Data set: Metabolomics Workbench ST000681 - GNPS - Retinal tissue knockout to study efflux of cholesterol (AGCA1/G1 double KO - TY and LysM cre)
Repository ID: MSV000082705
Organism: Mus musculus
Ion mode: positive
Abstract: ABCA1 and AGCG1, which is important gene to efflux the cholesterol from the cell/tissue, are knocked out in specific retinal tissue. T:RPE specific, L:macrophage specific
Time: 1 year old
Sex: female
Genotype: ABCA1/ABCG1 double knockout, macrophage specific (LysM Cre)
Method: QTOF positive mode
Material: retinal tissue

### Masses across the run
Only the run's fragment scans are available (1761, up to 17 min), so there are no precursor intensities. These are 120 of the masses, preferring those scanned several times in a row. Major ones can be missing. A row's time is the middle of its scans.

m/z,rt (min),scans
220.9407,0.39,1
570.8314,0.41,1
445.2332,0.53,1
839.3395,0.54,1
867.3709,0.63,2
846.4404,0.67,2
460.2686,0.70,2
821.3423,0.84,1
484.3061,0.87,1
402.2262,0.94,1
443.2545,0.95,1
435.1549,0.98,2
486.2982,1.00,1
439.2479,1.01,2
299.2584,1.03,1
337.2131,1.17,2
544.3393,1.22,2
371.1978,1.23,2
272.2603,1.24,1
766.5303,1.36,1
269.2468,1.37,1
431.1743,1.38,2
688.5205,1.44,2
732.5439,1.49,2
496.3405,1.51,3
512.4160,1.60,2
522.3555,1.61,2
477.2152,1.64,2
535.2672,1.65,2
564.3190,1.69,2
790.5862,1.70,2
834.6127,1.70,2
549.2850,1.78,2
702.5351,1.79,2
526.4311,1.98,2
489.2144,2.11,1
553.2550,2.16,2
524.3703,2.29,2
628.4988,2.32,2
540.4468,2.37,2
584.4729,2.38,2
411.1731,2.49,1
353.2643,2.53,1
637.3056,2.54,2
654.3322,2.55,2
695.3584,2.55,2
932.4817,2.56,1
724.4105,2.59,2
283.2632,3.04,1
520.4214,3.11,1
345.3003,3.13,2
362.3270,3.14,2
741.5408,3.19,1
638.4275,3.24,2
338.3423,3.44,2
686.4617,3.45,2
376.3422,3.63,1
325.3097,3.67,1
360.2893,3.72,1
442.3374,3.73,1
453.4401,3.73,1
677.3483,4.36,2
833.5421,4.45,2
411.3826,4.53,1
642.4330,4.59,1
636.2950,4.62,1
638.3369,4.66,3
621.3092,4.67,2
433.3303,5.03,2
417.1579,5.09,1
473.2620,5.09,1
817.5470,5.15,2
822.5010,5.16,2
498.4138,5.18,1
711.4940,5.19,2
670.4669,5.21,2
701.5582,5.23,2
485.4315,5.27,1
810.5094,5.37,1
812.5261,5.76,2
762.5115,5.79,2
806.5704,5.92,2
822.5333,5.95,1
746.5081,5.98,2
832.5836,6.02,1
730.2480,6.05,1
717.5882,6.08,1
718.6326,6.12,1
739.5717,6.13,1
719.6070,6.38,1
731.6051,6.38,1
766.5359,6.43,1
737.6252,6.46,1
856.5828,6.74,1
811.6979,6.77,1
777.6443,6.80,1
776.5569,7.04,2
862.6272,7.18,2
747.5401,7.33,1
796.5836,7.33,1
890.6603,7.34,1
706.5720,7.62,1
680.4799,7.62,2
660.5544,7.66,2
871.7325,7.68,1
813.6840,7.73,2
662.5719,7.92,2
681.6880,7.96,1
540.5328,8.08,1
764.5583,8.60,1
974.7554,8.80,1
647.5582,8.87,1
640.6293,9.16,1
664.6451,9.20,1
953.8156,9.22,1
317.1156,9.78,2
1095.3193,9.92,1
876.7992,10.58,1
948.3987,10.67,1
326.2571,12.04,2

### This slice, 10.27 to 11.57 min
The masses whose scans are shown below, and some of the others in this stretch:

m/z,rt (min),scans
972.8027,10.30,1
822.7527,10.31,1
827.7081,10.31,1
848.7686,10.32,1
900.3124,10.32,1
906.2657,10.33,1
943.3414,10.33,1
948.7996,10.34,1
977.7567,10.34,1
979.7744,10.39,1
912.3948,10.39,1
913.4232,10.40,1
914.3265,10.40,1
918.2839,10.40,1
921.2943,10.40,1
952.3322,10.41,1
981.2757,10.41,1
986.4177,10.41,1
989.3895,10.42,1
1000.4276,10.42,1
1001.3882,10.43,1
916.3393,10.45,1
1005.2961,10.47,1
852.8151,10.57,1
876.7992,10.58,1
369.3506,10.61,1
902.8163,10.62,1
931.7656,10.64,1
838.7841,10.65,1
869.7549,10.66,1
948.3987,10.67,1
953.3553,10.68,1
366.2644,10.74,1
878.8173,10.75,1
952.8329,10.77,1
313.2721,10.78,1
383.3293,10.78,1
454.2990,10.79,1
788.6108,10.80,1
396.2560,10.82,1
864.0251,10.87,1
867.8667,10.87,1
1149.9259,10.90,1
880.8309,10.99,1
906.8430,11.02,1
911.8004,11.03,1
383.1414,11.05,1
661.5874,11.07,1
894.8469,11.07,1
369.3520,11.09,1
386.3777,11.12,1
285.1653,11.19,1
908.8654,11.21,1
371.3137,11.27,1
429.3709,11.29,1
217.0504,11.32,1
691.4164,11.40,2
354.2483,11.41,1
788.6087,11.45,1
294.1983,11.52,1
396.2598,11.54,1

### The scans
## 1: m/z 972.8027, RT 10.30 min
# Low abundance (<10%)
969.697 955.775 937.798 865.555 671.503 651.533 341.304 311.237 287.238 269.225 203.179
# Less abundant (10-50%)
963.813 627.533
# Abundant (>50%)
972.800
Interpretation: triacylglycerol; TG 60:10; C63H102O6; [M+NH4]+.
Peak formulas, by exact mass:
m/z 203.179 C15H23+
m/z 287.238 C20H31O+
m/z 311.237 C22H31O+
m/z 341.304 C21H41O3+
m/z 627.533 C41H71O4+
m/z 651.533 C43H71O4+
m/z 671.503 C45H67O4+
m/z 955.775 C63H103O6+
m/z 972.800 C63H106NO6+ precursor

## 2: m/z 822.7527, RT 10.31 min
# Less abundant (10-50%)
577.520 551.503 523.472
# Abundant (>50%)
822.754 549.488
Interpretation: [M+NH4]+ of TG 48:1, C51H96O6 (rule-based lipid annotation). Sum composition; the individual chains are not resolved.
Peak formulas, by exact mass:
m/z 523.472 C33H63O4+
m/z 549.488 C35H65O4+
m/z 551.503 C35H67O4+
m/z 577.520 C37H69O4+
m/z 822.754 C51H100NO6+ precursor

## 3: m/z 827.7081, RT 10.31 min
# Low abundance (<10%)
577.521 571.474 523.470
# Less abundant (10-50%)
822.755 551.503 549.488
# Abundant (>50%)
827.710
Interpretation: Comes out with scan 2, and together they fit one molecule, C51H96O6, as [M+NH4]+ there and [M+Na]+ here. That would make the ion C51H96NaO6+.
Peak formulas, by exact mass:
m/z 571.474 C35H64NaO4+
m/z 827.710 C51H96NaO6+ precursor

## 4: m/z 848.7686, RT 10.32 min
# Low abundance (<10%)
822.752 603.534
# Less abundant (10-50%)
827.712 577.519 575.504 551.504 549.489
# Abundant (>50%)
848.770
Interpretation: Lipid: TG 50:2 (C53H98O6, [M+NH4]+). Only the total of carbons and double bonds is known.
Peak formulas, by exact mass:
m/z 549.489 C35H65O4+
m/z 551.504 C35H67O4+
m/z 575.504 C37H67O4+
m/z 577.519 C37H69O4+
m/z 603.534 C39H71O4+
m/z 822.752 C51H100NO6+
m/z 848.770 C53H102NO6+ precursor

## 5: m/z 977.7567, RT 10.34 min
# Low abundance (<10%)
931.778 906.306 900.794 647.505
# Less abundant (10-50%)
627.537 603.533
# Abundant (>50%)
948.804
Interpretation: Elutes with scan 1, and the two masses fit one molecule, C63H102O6, as [M+NH4]+ there and [M+Na]+ here. The ion is then C63H102NaO6+.

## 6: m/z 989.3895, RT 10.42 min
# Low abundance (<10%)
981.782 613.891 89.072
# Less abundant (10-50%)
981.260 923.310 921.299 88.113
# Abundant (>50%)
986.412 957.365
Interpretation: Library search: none. No formula scored well. Precursor loses CH4O to 957.365. Low-mass fragments fit 88.113 C5H14N+.

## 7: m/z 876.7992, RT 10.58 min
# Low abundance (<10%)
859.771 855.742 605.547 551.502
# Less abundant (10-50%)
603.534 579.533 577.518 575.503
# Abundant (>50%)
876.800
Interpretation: [M+NH4]+ of TG 52:2, C55H102O6 (rule-based lipid annotation).
Peak formulas, by exact mass:
m/z 551.502 C35H67O4+
m/z 575.503 C37H67O4+
m/z 577.518 C37H69O4+
m/z 579.533 C37H71O4+
m/z 603.534 C39H71O4+
m/z 859.771 C55H103O6+
m/z 876.800 C55H106NO6+ precursor

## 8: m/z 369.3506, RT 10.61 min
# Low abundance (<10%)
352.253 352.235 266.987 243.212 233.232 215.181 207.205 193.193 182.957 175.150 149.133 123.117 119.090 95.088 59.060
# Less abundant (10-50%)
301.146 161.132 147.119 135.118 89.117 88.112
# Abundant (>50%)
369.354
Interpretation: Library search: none. No formula scored well. Low-mass fragments fit 161.132 C12H17+, 149.133 C11H17+, 135.118 C10H15+, 123.117 C9H15+, 88.112 C5H14N+, 59.060 C2H7N2+.

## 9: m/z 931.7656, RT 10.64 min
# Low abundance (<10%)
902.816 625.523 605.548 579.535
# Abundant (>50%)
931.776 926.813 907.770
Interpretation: Best ion formula, uncertain: C59H104NaO6+. This ion alone may not settle the call.

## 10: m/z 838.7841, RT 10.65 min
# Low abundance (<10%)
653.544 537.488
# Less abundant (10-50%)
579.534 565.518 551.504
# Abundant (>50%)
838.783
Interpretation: [M+NH4]+ of TG 49:0, C52H100O6 (rule-based lipid annotation).
Peak formulas, by exact mass:
m/z 537.488 C34H65O4+
m/z 551.504 C35H67O4+
m/z 565.518 C36H69O4+
m/z 579.534 C37H71O4+
m/z 838.783 C52H104NO6+ precursor

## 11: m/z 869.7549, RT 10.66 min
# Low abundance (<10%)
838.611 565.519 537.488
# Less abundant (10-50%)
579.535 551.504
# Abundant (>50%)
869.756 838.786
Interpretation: Ion formula C54H102NaO6+; adduct and structure open. This ion alone may not settle the call.

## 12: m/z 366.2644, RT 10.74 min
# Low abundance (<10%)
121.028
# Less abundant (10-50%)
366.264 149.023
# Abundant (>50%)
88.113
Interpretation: Best ion formula, uncertain: C21H36NO4+. (p = 0.68).
Peak formulas, by exact mass:
m/z 121.028 C7H5O2+
m/z 149.023 C8H5O3+
m/z 366.264 C21H36NO4+ precursor

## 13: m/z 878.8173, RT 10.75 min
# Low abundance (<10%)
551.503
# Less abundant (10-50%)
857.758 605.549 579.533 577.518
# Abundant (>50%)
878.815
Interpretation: Level 3: TG 52:1 | C55H104O6 | [M+NH4]+.
Peak formulas, by exact mass:
m/z 551.503 C35H67O4+
m/z 577.518 C37H69O4+
m/z 579.533 C37H71O4+
m/z 605.549 C39H73O4+
m/z 878.815 C55H108NO6+ precursor

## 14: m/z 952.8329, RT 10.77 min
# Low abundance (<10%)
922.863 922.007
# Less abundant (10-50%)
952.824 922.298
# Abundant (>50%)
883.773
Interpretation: Best ion formula, uncertain: C61H110NO6+.
Peak formulas, by exact mass:
m/z 883.773 C57H103O6+
m/z 952.824 C61H110NO6+ precursor

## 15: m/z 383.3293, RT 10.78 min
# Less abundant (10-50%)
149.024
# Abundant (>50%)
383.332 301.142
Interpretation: Best ion formula, uncertain: C27H43O+. Possibly formed in the source.

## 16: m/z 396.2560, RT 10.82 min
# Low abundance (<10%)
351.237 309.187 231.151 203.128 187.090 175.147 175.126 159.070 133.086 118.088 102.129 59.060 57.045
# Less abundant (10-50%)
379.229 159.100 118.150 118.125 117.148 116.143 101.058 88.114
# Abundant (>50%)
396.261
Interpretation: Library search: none. No formula scored well. Precursor loses CH3NO to 351.237. Low-mass fragments fit 116.143 C7H18N+, 102.129 C6H16N+, 59.060 C2H7N2+, 57.045 C2H5N2+.

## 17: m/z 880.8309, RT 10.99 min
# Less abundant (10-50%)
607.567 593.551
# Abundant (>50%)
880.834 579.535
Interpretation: triacylglycerol; TG 52:0; C55H106O6; [M+NH4]+.
Peak formulas, by exact mass:
m/z 579.535 C37H71O4+
m/z 593.551 C38H73O4+
m/z 607.567 C39H75O4+
m/z 880.834 C55H110NO6+ precursor

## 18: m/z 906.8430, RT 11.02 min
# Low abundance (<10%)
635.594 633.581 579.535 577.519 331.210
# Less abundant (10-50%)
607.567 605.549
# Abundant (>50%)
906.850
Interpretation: Lipid: TG 54:1 (C57H108O6, [M+NH4]+).
Peak formulas, by exact mass:
m/z 331.210 C17H31O6+
m/z 577.519 C37H69O4+
m/z 579.535 C37H71O4+
m/z 605.549 C39H73O4+
m/z 607.567 C39H75O4+
m/z 633.581 C41H77O4+
m/z 635.594 C41H79O4+
m/z 906.850 C57H112NO6+ precursor

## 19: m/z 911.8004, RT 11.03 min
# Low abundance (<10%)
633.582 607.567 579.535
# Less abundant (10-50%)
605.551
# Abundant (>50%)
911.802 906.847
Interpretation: Comes out with scan 18, and the two masses fit one molecule, C57H108O6, as [M+NH4]+ there and [M+Na]+ here. So this ion is probably C57H108NaO6+.

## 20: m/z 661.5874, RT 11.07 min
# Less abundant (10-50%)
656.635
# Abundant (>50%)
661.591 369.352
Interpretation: A weak lead: CE 17:0, C44H78O2, [M+Na]+. This ion alone may not settle the call. (p = 0.68)

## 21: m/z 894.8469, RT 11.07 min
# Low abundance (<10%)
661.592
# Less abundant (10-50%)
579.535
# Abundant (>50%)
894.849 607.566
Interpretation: Level 3: TG 53:0 | C56H108O6 | [M+NH4]+. Only the total of carbons and double bonds is known.
Peak formulas, by exact mass:
m/z 579.535 C37H71O4+
m/z 607.566 C39H75O4+
m/z 894.849 C56H112NO6+ precursor

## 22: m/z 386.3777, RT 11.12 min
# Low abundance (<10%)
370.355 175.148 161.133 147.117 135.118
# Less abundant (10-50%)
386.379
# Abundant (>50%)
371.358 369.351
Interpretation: [M+H]+ of C27H47N; a weak lead is CC(C)CCCC(C)C1CCC2C3CC=C4CC(N)CCC4(C)C3CCC12C or something close to it. (p = 0.51).
Peak formulas, by exact mass:
m/z 135.118 C10H15+
m/z 147.117 C11H15+
m/z 161.133 C12H17+
m/z 175.148 C13H19+
m/z 369.351 C27H45+
m/z 371.358 C26H45N+•
m/z 386.379 C27H48N+ precursor
Chance of each structure for C27H47N [M+H]+:
CC(C)CCCC(C)C1CCC2C3CC=C4CC(N)CCC4(C)C3CCC12C, p=0.24
CC(C)CCCCC1C(C)CC2C3CC=C4CC(N)CCC4(C)C3CCC12C, p=0.05
CC(C)CCCC(C)C1CCC2C3CC(N)C45CC4CCC5(C)C3CCC12C, p=0.03
CC(C)CCCCCC1CCC2C3CC=C4CC(N)CCC4(C)C3CCC12C, p=0.03
something else, p=0.65

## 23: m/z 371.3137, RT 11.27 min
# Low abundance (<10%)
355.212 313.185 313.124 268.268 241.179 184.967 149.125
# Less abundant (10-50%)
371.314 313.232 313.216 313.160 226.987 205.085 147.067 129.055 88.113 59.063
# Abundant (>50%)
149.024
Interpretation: Best ion formula, uncertain: C22H43O4+. The call may need more than this one scan.

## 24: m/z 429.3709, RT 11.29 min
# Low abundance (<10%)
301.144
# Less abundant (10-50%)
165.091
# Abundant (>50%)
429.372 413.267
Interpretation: Best ion formula, uncertain: C29H49O2+. A better scan would help confirm this. Much of the strong signal is not assigned to this ion.

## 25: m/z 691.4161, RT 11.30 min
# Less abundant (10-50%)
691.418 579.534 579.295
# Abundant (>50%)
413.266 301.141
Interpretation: Best ion formula, uncertain: C40H60NaO8+. (p = 0.68).
Peak formulas, by exact mass:
m/z 301.141 C16H22NaO4+
m/z 413.266 C24H38NaO4+
m/z 579.295 C32H44NaO8+
m/z 691.418 C40H60NaO8+ precursor

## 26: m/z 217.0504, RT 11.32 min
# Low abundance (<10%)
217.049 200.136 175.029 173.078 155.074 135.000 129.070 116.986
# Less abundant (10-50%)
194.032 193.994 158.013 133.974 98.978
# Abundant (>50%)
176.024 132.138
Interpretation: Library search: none. No formula scored well. Low-mass fragments fit 129.070 C10H9+.

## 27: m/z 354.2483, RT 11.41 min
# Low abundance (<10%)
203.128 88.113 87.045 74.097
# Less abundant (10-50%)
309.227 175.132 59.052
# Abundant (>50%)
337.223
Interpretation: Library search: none. Formula candidates: C16H36NO7+, score 0.87. Assuming C16H36NO7+: peaks explained: 337.223 C16H33O7+, 309.227 C15H33O6+, 175.132 C9H19O3+, 87.045 C4H7O2+. Precursor loses NH3 to 337.223, CH3NO to 309.227.

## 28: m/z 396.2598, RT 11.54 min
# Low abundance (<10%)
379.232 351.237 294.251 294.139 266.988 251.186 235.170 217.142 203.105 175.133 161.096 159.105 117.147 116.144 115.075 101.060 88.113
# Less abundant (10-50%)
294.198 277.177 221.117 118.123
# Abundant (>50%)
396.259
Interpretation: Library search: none. No formula scored well. Low-mass fragments fit 118.123 C6H16NO+, 116.144 C7H18N+, 101.060 C5H9O2+, 88.113 C5H14N+.

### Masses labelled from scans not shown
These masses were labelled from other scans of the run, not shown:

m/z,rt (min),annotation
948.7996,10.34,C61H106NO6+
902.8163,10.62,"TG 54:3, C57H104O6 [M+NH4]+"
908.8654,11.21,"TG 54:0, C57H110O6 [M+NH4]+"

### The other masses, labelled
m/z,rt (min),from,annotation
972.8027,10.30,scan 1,"TG 60:10, C63H102O6 [M+NH4]+"
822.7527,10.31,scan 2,"TG 48:1, C51H96O6 [M+NH4]+"
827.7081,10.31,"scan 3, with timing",probably [M+Na]+ of the molecule that gives 822.7527 (TG 48:1)
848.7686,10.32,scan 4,"TG 50:2, C53H98O6 [M+NH4]+"
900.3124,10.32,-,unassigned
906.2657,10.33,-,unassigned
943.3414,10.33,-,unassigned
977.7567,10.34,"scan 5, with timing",probably [M+Na]+ of the molecule that gives 972.8027 (TG 60:10)
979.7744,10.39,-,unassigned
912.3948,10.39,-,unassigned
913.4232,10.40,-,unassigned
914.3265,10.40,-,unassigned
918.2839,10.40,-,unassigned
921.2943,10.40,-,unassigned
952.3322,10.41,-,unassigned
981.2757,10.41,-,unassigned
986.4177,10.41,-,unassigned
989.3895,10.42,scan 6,unassigned
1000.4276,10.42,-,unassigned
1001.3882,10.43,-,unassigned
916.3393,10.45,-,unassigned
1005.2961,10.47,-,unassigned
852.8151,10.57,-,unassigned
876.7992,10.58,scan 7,"TG 52:2, C55H102O6 [M+NH4]+"
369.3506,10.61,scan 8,unassigned
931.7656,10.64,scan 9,tentatively C59H104NaO6+
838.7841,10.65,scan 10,"TG 49:0, C52H100O6 [M+NH4]+"
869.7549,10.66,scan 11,probably C54H102NaO6+
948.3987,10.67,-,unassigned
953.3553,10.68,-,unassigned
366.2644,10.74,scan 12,tentatively C21H36NO4+
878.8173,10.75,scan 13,"TG 52:1, C55H104O6 [M+NH4]+"
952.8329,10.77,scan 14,tentatively C61H110NO6+
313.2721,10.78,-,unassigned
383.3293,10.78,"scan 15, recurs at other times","tentatively C27H43O+ (perhaps background, or a peak's tail)"
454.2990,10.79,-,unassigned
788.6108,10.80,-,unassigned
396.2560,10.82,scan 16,unassigned
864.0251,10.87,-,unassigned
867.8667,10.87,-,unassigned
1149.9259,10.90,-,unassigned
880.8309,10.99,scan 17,"TG 52:0, C55H106O6 [M+NH4]+"
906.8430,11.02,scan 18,"TG 54:1, C57H108O6 [M+NH4]+"
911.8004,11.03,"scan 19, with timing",probably [M+Na]+ of the molecule that gives 906.8430 (TG 54:1)
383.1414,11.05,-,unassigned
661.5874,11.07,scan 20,"tentatively CE 17:0, C44H78O2 [M+Na]+"
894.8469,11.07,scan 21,"TG 53:0, C56H108O6 [M+NH4]+"
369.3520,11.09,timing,probably [M+H-NH3]+ of the molecule that gives 386.3777 (C27H47N)
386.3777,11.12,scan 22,"tentatively CC(C)CCCC(C)C1CCC2C3CC=C4CC(N)CCC4(C)C3CCC12C or an isomer, C27H47N [M+H]+"
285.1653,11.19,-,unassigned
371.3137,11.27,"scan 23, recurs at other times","tentatively C22H43O4+ (perhaps background, or a peak's tail)"
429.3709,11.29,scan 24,tentatively C29H49O2+ (the spectrum may be mixed)
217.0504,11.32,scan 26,unassigned
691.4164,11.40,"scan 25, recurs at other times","tentatively C40H60NaO8+ (perhaps background, or a peak's tail)"
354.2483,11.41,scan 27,unassigned
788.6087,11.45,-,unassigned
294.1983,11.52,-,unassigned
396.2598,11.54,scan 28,unassigned

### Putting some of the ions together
- At 10.30 min, 2 masses probably come from one molecule, TG 60:10 (C63H102O6): 972.8027 [M+NH4]+ and 977.7567 [M+Na]+.
- At 10.31 min, 2 masses probably come from one molecule, TG 48:1 (C51H96O6): 822.7527 [M+NH4]+ and 827.7081 [M+Na]+.
- At 11.02 min, 2 masses probably come from one molecule, TG 54:1 (C57H108O6): 906.8430 [M+NH4]+ and 911.8004 [M+Na]+.
- At 11.12 min, 2 masses probably come from one molecule, tentatively CC(C)CCCC(C)C1CCC2C3CC=C4CC(N)CCC4(C)C3CCC12C or an isomer (C27H47N): 386.3777 [M+H]+ and 369.3520 [M+H-NH3]+.